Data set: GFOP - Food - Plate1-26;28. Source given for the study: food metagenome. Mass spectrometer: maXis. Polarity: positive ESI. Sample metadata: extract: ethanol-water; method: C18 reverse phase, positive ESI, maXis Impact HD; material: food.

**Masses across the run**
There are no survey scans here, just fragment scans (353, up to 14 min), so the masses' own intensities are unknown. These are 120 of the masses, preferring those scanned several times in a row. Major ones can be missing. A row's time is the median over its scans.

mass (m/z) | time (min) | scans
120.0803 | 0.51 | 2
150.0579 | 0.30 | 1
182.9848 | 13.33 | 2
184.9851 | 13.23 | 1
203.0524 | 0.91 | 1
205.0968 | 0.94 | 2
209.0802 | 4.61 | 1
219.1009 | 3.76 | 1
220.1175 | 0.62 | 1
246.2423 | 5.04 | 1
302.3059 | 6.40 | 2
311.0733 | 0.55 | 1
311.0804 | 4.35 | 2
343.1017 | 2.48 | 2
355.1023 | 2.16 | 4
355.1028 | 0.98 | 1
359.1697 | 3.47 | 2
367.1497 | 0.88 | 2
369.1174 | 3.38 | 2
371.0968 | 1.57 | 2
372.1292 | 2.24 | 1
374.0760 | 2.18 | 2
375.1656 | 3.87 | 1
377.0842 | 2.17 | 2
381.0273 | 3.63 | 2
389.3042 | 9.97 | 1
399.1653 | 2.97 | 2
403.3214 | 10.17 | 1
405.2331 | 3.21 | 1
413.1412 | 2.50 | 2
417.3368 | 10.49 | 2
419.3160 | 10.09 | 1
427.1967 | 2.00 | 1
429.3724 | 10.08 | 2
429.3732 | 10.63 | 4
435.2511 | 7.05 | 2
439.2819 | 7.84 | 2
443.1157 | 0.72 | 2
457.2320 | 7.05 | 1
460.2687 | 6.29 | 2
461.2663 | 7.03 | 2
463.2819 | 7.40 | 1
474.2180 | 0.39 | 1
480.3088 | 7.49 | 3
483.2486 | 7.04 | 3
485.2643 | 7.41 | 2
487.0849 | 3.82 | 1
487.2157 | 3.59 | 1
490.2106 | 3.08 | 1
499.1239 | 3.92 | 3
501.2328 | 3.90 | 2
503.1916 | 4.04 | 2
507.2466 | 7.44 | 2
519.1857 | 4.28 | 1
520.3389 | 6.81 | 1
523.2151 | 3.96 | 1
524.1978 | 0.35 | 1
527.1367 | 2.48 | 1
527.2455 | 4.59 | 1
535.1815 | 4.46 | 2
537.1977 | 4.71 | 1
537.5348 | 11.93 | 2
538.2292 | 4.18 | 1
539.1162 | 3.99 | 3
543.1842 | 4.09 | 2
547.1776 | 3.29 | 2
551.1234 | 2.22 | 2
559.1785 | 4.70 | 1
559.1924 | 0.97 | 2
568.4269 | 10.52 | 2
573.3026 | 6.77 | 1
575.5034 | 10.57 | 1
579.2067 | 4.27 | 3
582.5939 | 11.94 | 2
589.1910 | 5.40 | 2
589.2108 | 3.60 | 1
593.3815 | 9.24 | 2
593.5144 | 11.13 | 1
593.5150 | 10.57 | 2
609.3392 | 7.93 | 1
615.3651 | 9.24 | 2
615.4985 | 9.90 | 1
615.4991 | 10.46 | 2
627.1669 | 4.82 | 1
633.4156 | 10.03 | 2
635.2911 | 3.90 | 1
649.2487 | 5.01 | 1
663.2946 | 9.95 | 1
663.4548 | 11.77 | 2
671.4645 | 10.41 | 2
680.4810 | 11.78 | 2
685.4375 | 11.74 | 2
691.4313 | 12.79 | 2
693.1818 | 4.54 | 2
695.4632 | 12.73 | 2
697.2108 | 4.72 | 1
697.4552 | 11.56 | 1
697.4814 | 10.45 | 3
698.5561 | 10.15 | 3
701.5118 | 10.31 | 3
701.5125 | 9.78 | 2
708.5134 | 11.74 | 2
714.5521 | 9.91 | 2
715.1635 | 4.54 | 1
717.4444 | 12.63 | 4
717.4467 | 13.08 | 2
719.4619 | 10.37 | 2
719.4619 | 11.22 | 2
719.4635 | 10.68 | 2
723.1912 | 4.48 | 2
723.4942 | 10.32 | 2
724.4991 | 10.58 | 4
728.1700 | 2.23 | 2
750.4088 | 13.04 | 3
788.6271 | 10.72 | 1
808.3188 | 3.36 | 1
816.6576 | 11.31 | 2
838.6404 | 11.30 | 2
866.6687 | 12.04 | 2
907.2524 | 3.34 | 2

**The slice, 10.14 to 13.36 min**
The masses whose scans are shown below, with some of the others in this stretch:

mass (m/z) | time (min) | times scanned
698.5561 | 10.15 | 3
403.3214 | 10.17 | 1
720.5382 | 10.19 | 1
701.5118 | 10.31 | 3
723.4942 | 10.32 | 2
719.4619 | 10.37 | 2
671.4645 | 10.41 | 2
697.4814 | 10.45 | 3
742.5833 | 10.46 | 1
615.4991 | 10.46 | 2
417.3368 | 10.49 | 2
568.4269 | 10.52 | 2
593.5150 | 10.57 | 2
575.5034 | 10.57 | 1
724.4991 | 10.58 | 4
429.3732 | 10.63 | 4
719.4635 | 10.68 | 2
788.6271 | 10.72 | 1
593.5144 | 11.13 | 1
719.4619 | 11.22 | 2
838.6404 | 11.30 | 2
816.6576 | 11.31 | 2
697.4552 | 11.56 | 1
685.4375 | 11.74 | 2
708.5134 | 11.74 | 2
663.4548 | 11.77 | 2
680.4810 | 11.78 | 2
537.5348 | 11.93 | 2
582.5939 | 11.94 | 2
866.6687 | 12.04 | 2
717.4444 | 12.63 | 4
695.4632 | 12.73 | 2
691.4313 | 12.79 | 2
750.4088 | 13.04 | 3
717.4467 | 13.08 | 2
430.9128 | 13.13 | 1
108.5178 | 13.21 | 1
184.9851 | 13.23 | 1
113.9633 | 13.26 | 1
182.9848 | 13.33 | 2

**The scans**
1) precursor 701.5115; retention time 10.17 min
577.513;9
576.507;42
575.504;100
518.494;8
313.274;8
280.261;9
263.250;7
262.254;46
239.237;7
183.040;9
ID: [M+H]+ of C39H73O8P; a weak lead is 1-palmitoyl-2-linoleoyl-glycero-3-phosphoethanol, CCCCCC=CCC=CCCCCCCCC(=O)OC(COC(=O)CCCCCCCCCCCCCCC)COP(=O)(O)OCC or something close to it. Class: Glycerophospholipids.

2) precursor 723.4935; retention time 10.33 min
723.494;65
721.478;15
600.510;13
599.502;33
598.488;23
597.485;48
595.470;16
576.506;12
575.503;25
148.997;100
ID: Comes out with scan 1, and the two masses fit one molecule, C39H73O8P, as [M+H]+ there and [M+Na]+ here. Without that clue: [M+Na]+ of C39H73O8P; a weak lead is CCCCCC=CCC=CCCCCCCCC(=O)OCC(COP(=O)(O)OCC)OC(=O)CCCCCCCCCCCCCCC or something close to it. This ion alone may not settle the call.

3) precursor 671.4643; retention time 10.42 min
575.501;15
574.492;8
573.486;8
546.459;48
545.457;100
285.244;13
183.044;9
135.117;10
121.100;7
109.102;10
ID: [M+H]+ of C37H67O8P; a weak lead is CCC=CCC=CCC=CCCCCCCCC(=O)OC(COC(=O)CCCCCCCCCCCCC)COP(=O)(O)OCC or something close to it.
Possible structures for C37H67O8P [M+H]+ (probability):
  0.32 CCC=CCC=CCC=CCCCCCCCC(=O)OC(COC(=O)CCCCCCCCCCCCC)COP(=O)(O)OCC
  0.05 CCC=CCC=CCC=CCCCCCC(=O)OC(COC(=O)CCCCCCCCCCCCCCC)COP(=O)(O)OCC
  0.63 something else

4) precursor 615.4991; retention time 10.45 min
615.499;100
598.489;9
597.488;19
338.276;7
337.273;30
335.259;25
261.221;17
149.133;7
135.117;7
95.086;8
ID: The ion is C39H67O5+.

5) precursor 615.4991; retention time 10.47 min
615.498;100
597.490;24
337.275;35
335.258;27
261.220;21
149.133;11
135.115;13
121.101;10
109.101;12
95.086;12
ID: Best ion formula, uncertain: C39H67O5+.

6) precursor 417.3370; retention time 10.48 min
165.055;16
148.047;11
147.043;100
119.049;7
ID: Likely formula C27H44O3 ([M+H]+, ion C27H45O3+). Class: Cinnamic acids and derivatives.
Possible structures for C27H44O3 [M+H]+ (probability):
  0.40 Octadecyl cis-p-coumarate, CCCCCCCCCCCCCCCCCCOC(=O)C=Cc1ccc(O)cc1
  0.06 3-(4-octadecoxyphenyl)prop-2-enoic acid, CCCCCCCCCCCCCCCCCCOc1ccc(C=CC(=O)O)cc1
  0.54 something else

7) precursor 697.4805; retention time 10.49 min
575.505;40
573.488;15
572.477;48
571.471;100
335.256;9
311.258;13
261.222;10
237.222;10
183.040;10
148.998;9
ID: [M+H]+ of C39H69O8P; a weak lead is CCC=CCC=CCC=CCCCCCCCC(=O)OC(COC(=O)CCCCCCCC=CCCCCCC)COP(=O)(O)OCC or something close to it.
Possible structures for C39H69O8P [M+H]+ (probability):
  0.17 CCC=CCC=CCC=CCCCCCCCC(=O)OC(COC(=O)CCCCCCCC=CCCCCCC)COP(=O)(O)OCC
  0.06 CCC=CCC=CCC=CCCCCCCCCCC(=O)OC(COC(=O)CCCCCCCC=CCCCC)COP(=O)(O)OCC
  0.04 CCC=CCC=CCC=CCCCCCCCC(=O)OCC(COP(=O)(O)OCC)OC(=O)CCCCCCCC=CCCCCCC (in silico)
  0.73 something else

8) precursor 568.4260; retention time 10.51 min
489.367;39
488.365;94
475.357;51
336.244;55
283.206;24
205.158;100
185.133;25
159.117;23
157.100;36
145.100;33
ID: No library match. Formula: undetermined. Fragments with one fitting formula: 159.117 C12H15+, 157.100 C12H13+, 145.100 C11H13+.

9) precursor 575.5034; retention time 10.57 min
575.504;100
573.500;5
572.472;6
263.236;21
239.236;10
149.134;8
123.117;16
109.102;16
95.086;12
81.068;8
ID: Best ion formula, uncertain: C37H67O4+.

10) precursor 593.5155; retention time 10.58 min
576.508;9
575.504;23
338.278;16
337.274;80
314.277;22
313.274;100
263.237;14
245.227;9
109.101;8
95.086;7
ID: Best ion formula, uncertain: C37H69O5+.

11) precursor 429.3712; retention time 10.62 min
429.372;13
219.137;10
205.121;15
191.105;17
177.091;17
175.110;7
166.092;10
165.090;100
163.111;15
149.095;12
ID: The ion is C29H49O2+. Class: Prenol lipids.
Possible structures for C29H48O2 [M+H]+ (probability):
  0.26 Cc1c(C)c2c(c(C)c1O)CCC(C)(C=CCC(C)CCCC(C)CCCC(C)C)O2
  0.74 something else

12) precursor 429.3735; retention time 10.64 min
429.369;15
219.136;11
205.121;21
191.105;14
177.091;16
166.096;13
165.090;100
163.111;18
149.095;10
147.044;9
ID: The ion is C29H49O2+.

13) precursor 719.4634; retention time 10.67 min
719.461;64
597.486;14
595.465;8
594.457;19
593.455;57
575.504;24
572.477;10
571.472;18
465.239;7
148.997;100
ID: Likely formula C39H69O8P ([M+Na]+, ion C39H69NaO8P+).

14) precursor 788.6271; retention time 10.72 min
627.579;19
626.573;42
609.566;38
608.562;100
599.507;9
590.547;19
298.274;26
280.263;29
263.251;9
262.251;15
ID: A weak lead: HexCer 38:1;O4, C44H85NO10, [M+H]+.

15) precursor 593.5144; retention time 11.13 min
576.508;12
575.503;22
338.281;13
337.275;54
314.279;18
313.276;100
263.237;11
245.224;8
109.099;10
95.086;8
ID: The ion is C37H69O5+.

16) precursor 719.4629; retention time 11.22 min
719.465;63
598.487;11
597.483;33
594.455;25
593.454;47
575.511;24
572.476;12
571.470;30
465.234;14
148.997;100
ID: Likely formula C39H69O8P ([M+Na]+, ion C39H69NaO8P+).

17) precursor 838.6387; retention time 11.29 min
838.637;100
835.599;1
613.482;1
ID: A weak lead: HexCer 40:1;O4, C46H89NO10, [M+Na]+. This ion alone may not settle the call.

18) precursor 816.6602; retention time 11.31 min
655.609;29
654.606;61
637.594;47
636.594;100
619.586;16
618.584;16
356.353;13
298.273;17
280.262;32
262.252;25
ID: Comes out with scan 17, and the two masses fit one molecule, C46H89NO10, as [M+Na]+ there and [M+H]+ here. A weak lead: HexCer 40:1;O4, C46H89NO10, [M+H]+. This scan alone may not settle the call.

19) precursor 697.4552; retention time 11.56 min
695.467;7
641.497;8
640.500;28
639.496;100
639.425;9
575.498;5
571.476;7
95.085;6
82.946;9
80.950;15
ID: Best ion formula, uncertain: C37H69NaO8P+. What was isolated is the M+2 isotope of that ion.

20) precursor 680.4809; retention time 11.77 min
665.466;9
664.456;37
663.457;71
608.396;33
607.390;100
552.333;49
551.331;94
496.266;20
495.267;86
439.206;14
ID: [M+NH4]+ of C42H63O4P, probably Tris(2,4-di-tert-butylphenyl)phosphate, CC(C)(C)c1ccc(OP(=O)(Oc2ccc(C(C)(C)C)cc2C(C)(C)C)Oc2ccc(C(C)(C)C)cc2C(C)(C)C)c(C(C)(C)C)c1. Class: Organic phosphoric acids and derivatives.
Possible structures for C42H63O4P [M+NH4]+ (probability):
  0.80 Tris(2,4-di-tert-butylphenyl)phosphate, CC(C)(C)c1ccc(OP(=O)(Oc2ccc(C(C)(C)C)cc2C(C)(C)C)Oc2ccc(C(C)(C)C)cc2C(C)(C)C)c(C(C)(C)C)c1
  0.20 something else

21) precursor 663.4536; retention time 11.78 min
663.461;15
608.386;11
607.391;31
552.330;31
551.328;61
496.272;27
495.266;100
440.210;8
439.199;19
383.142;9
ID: Elutes with scan 20, and together they fit one molecule, C42H63O4P, as [M+NH4]+ there and [M+H]+ here. Level 2: Tris(2,4-di-tert-butylphenyl)phosphate | C42H63O4P | [M+H]+ | CC(C)(C)c1ccc(OP(=O)(Oc2ccc(C(C)(C)C)cc2C(C)(C)C)Oc2ccc(C(C)(C)C)cc2C(C)(C)C)c(C(C)(C)C)c1

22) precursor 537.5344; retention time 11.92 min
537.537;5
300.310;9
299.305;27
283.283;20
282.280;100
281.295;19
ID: [M+H]+ of C34H68N2O2; a weak lead is N-[2-(hexadecanoylamino)ethyl]hexadecanamide, CCCCCCCCCCCCCCCC(=O)NCCNC(=O)CCCCCCCCCCCCCCC or something close to it.

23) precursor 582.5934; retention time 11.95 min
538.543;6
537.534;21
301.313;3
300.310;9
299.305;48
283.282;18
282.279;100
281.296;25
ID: [M+NH4]+ of C36H72N2O2; probably N-[2-(hexadecanoylamino)ethyl]octadecanamide, CCCCCCCCCCCCCCCCCC(=O)NCCNC(=O)CCCCCCCCCCCCCCC or a near isomer.

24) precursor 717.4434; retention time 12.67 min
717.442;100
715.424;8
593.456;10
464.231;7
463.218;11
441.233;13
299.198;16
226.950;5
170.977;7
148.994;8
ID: Best ion formula, uncertain: C39H67NaO8P+.

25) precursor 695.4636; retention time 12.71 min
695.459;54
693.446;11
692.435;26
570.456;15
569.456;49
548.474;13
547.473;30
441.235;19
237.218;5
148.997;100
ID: CCCCCCC=CCCCCCCCC(=O)OCC(COP(=O)(O)OCC)OC(=O)CCCCCCCC=CCCCCCC or a close isomer (C37H69O8P, [M+Na]+).
Possible structures for C37H69O8P [M+Na]+ (probability):
  0.16 CCCCCCC=CCCCCCCCC(=O)OCC(COP(=O)(O)OCC)OC(=O)CCCCCCCC=CCCCCCC
  0.08 CCCCC=CCCCCCCCC(=O)OCC(COP(=O)(O)OCC)OC(=O)CCCCCCCC=CCCCCCCCC
  0.07 CCCCCC=CCCCCCCCC(=O)OCC(COP(=O)(O)OCC)OC(=O)CCCCCCCC=CCCCCCCC
  0.05 CCCCCCC=CCC=CCCCCCCCC(=O)OC(COC(=O)CCCCCCCCCCCC)COP(=O)(O)OCC
  0.64 something else

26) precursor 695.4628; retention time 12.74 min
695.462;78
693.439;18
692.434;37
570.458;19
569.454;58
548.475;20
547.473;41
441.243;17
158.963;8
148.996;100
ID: [M+Na]+ of C37H69O8P; probably CCCCCCC=CCCCCCCCC(=O)OCC(COP(=O)(O)OCC)OC(=O)CCCCCCCC=CCCCCCC or a near isomer.
Possible structures for C37H69O8P [M+Na]+ (probability):
  0.16 CCCCCCC=CCCCCCCCC(=O)OCC(COP(=O)(O)OCC)OC(=O)CCCCCCCC=CCCCCCC
  0.08 CCCCC=CCCCCCCCC(=O)OCC(COP(=O)(O)OCC)OC(=O)CCCCCCCC=CCCCCCCCC
  0.07 CCCCCC=CCCCCCCCC(=O)OCC(COP(=O)(O)OCC)OC(=O)CCCCCCCC=CCCCCCCC
  0.05 CCCCCCC=CCC=CCCCCCCCC(=O)OC(COC(=O)CCCCCCCCCCCC)COP(=O)(O)OCC
  0.64 something else

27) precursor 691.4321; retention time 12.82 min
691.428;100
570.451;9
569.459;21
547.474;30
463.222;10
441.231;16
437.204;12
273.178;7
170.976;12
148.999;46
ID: Best ion formula, uncertain: C37H65NaO8P+.
Possible structures for C37H65O8P [M+Na]+ (probability):
  0.39 CCC=CCC=CCC=CCCCCCC(=O)OC(COC(=O)CCCCCCCC=CCCCCCC)COP(=O)(O)OCC
  0.16 CCC=CCC=CCC=CCC=CCCCCC(=O)OC(COC(=O)CCCCCCCCCCCCC)COP(=O)(O)OCC
  0.45 something else

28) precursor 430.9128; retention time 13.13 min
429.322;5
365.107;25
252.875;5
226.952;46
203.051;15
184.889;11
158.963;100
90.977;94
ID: Reads as salt cluster ion.

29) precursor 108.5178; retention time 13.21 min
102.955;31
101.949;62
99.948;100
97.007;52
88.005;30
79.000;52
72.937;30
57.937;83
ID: Reads as inorganic or metal-containing ion. This scan alone may not settle the call.

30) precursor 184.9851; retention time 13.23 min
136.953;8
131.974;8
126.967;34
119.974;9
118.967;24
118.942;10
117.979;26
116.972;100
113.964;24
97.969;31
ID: Reads as inorganic or metal-containing ion.

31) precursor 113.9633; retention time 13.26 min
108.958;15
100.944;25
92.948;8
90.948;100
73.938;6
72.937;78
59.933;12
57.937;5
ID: Reads as inorganic or metal-containing ion.

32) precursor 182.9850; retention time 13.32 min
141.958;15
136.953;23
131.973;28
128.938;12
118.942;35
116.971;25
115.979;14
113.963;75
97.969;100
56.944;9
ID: Reads as inorganic or metal-containing ion.

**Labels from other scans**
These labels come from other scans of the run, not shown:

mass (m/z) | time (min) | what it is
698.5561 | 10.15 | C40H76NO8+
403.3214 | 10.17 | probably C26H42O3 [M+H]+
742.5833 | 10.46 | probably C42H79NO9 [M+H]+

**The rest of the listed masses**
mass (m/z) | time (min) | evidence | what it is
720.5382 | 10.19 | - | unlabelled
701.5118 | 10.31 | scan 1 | tentatively 1-palmitoyl-2-linoleoyl-glycero-3-phosphoethanol or an isomer, C39H73O8P [M+H]+
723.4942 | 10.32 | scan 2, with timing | tentatively CCCCCC=CCC=CCCCCCCCC(=O)OCC(COP(=O)(O)OCC)OC(=O)CCCCCCCCCCCCCCC or an isomer, C39H73O8P [M+Na]+, though it may just be [M+Na]+ of the molecule that gives 701.5118 (C39H73O8P)
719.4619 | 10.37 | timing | probably [M+Na]+ of the molecule that gives 697.4814 (C39H69O8P)
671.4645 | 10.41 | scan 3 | tentatively CCC=CCC=CCC=CCCCCCCCC(=O)OC(COC(=O)CCCCCCCCCCCCC)COP(=O)(O)OCC or an isomer, C37H67O8P [M+H]+
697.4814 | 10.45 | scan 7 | tentatively CCC=CCC=CCC=CCCCCCCCC(=O)OC(COC(=O)CCCCCCCC=CCCCCCC)COP(=O)(O)OCC or an isomer, C39H69O8P [M+H]+
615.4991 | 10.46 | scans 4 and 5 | C39H67O5+
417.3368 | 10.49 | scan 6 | probably C27H44O3 [M+H]+
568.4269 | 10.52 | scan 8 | unlabelled
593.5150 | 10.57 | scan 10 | tentatively C37H69O5+
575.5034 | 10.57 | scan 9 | tentatively C37H67O4+
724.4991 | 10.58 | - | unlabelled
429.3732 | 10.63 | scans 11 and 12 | C29H49O2+
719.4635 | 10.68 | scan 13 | probably C39H69O8P [M+Na]+
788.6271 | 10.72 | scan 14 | tentatively HexCer 38:1;O4, C44H85NO10 [M+H]+
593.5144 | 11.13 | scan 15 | probably C37H69O5+
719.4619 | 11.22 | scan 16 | probably C39H69O8P [M+Na]+
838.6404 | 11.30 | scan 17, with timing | probably [M+Na]+ of the molecule that gives 816.6576 (tentatively HexCer 40:1;O4)
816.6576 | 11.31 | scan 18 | tentatively HexCer 40:1;O4, C46H89NO10 [M+H]+
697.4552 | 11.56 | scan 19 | perhaps an isotope peak of C37H69NaO8P+
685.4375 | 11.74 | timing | probably [M+Na]+ of the molecule that gives 663.4548 (putatively Tris(2,4-di-tert-butylphenyl)phosphate), usually a lab contaminant
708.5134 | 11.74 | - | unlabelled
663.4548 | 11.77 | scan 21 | putatively Tris(2,4-di-tert-butylphenyl)phosphate, C42H63O4P [M+H]+, usually a lab contaminant
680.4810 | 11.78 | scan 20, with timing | probably [M+NH4]+ of the molecule that gives 663.4548 (putatively Tris(2,4-di-tert-butylphenyl)phosphate), usually a lab contaminant
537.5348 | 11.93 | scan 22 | tentatively N-[2-(hexadecanoylamino)ethyl]hexadecanamide or an isomer, C34H68N2O2 [M+H]+, usually a lab contaminant
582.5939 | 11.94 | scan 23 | likely N-[2-(hexadecanoylamino)ethyl]octadecanamide or an isomer, C36H72N2O2 [M+NH4]+, usually a lab contaminant
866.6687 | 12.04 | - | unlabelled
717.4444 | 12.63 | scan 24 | tentatively C39H67NaO8P+
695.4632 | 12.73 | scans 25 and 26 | CCCCCCC=CCCCCCCCC(=O)OCC(COP(=O)(O)OCC)OC(=O)CCCCCCCC=CCCCCCC or an isomer, C37H69O8P [M+Na]+
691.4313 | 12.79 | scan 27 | tentatively C37H65NaO8P+
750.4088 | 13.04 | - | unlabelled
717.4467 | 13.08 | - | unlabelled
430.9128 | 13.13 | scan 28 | probably a salt cluster ion
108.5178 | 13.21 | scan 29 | probably an inorganic or metal-containing ion
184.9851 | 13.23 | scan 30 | probably an inorganic or metal-containing ion
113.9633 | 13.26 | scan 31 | probably an inorganic or metal-containing ion
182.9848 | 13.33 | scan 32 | probably an inorganic or metal-containing ion

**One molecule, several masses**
- At 10.45 min, 2 masses probably come from one molecule, tentatively CCC=CCC=CCC=CCCCCCCCC(=O)OC(COC(=O)CCCCCCCC=CCCCCCC)COP(=O)(O)OCC or an isomer (C39H69O8P): 697.4814 [M+H]+ and 719.4619 [M+Na]+.
- At 11.31 min, 2 masses probably come from one molecule, tentatively HexCer 40:1;O4 (C46H89NO10): 816.6576 [M+H]+ and 838.6404 [M+Na]+.
- At 11.77 min, 3 masses probably come from one molecule, putatively Tris(2,4-di-tert-butylphenyl)phosphate (C42H63O4P), usually a lab contaminant: 663.4548 [M+H]+, 685.4375 [M+Na]+ and 680.4810 [M+NH4]+.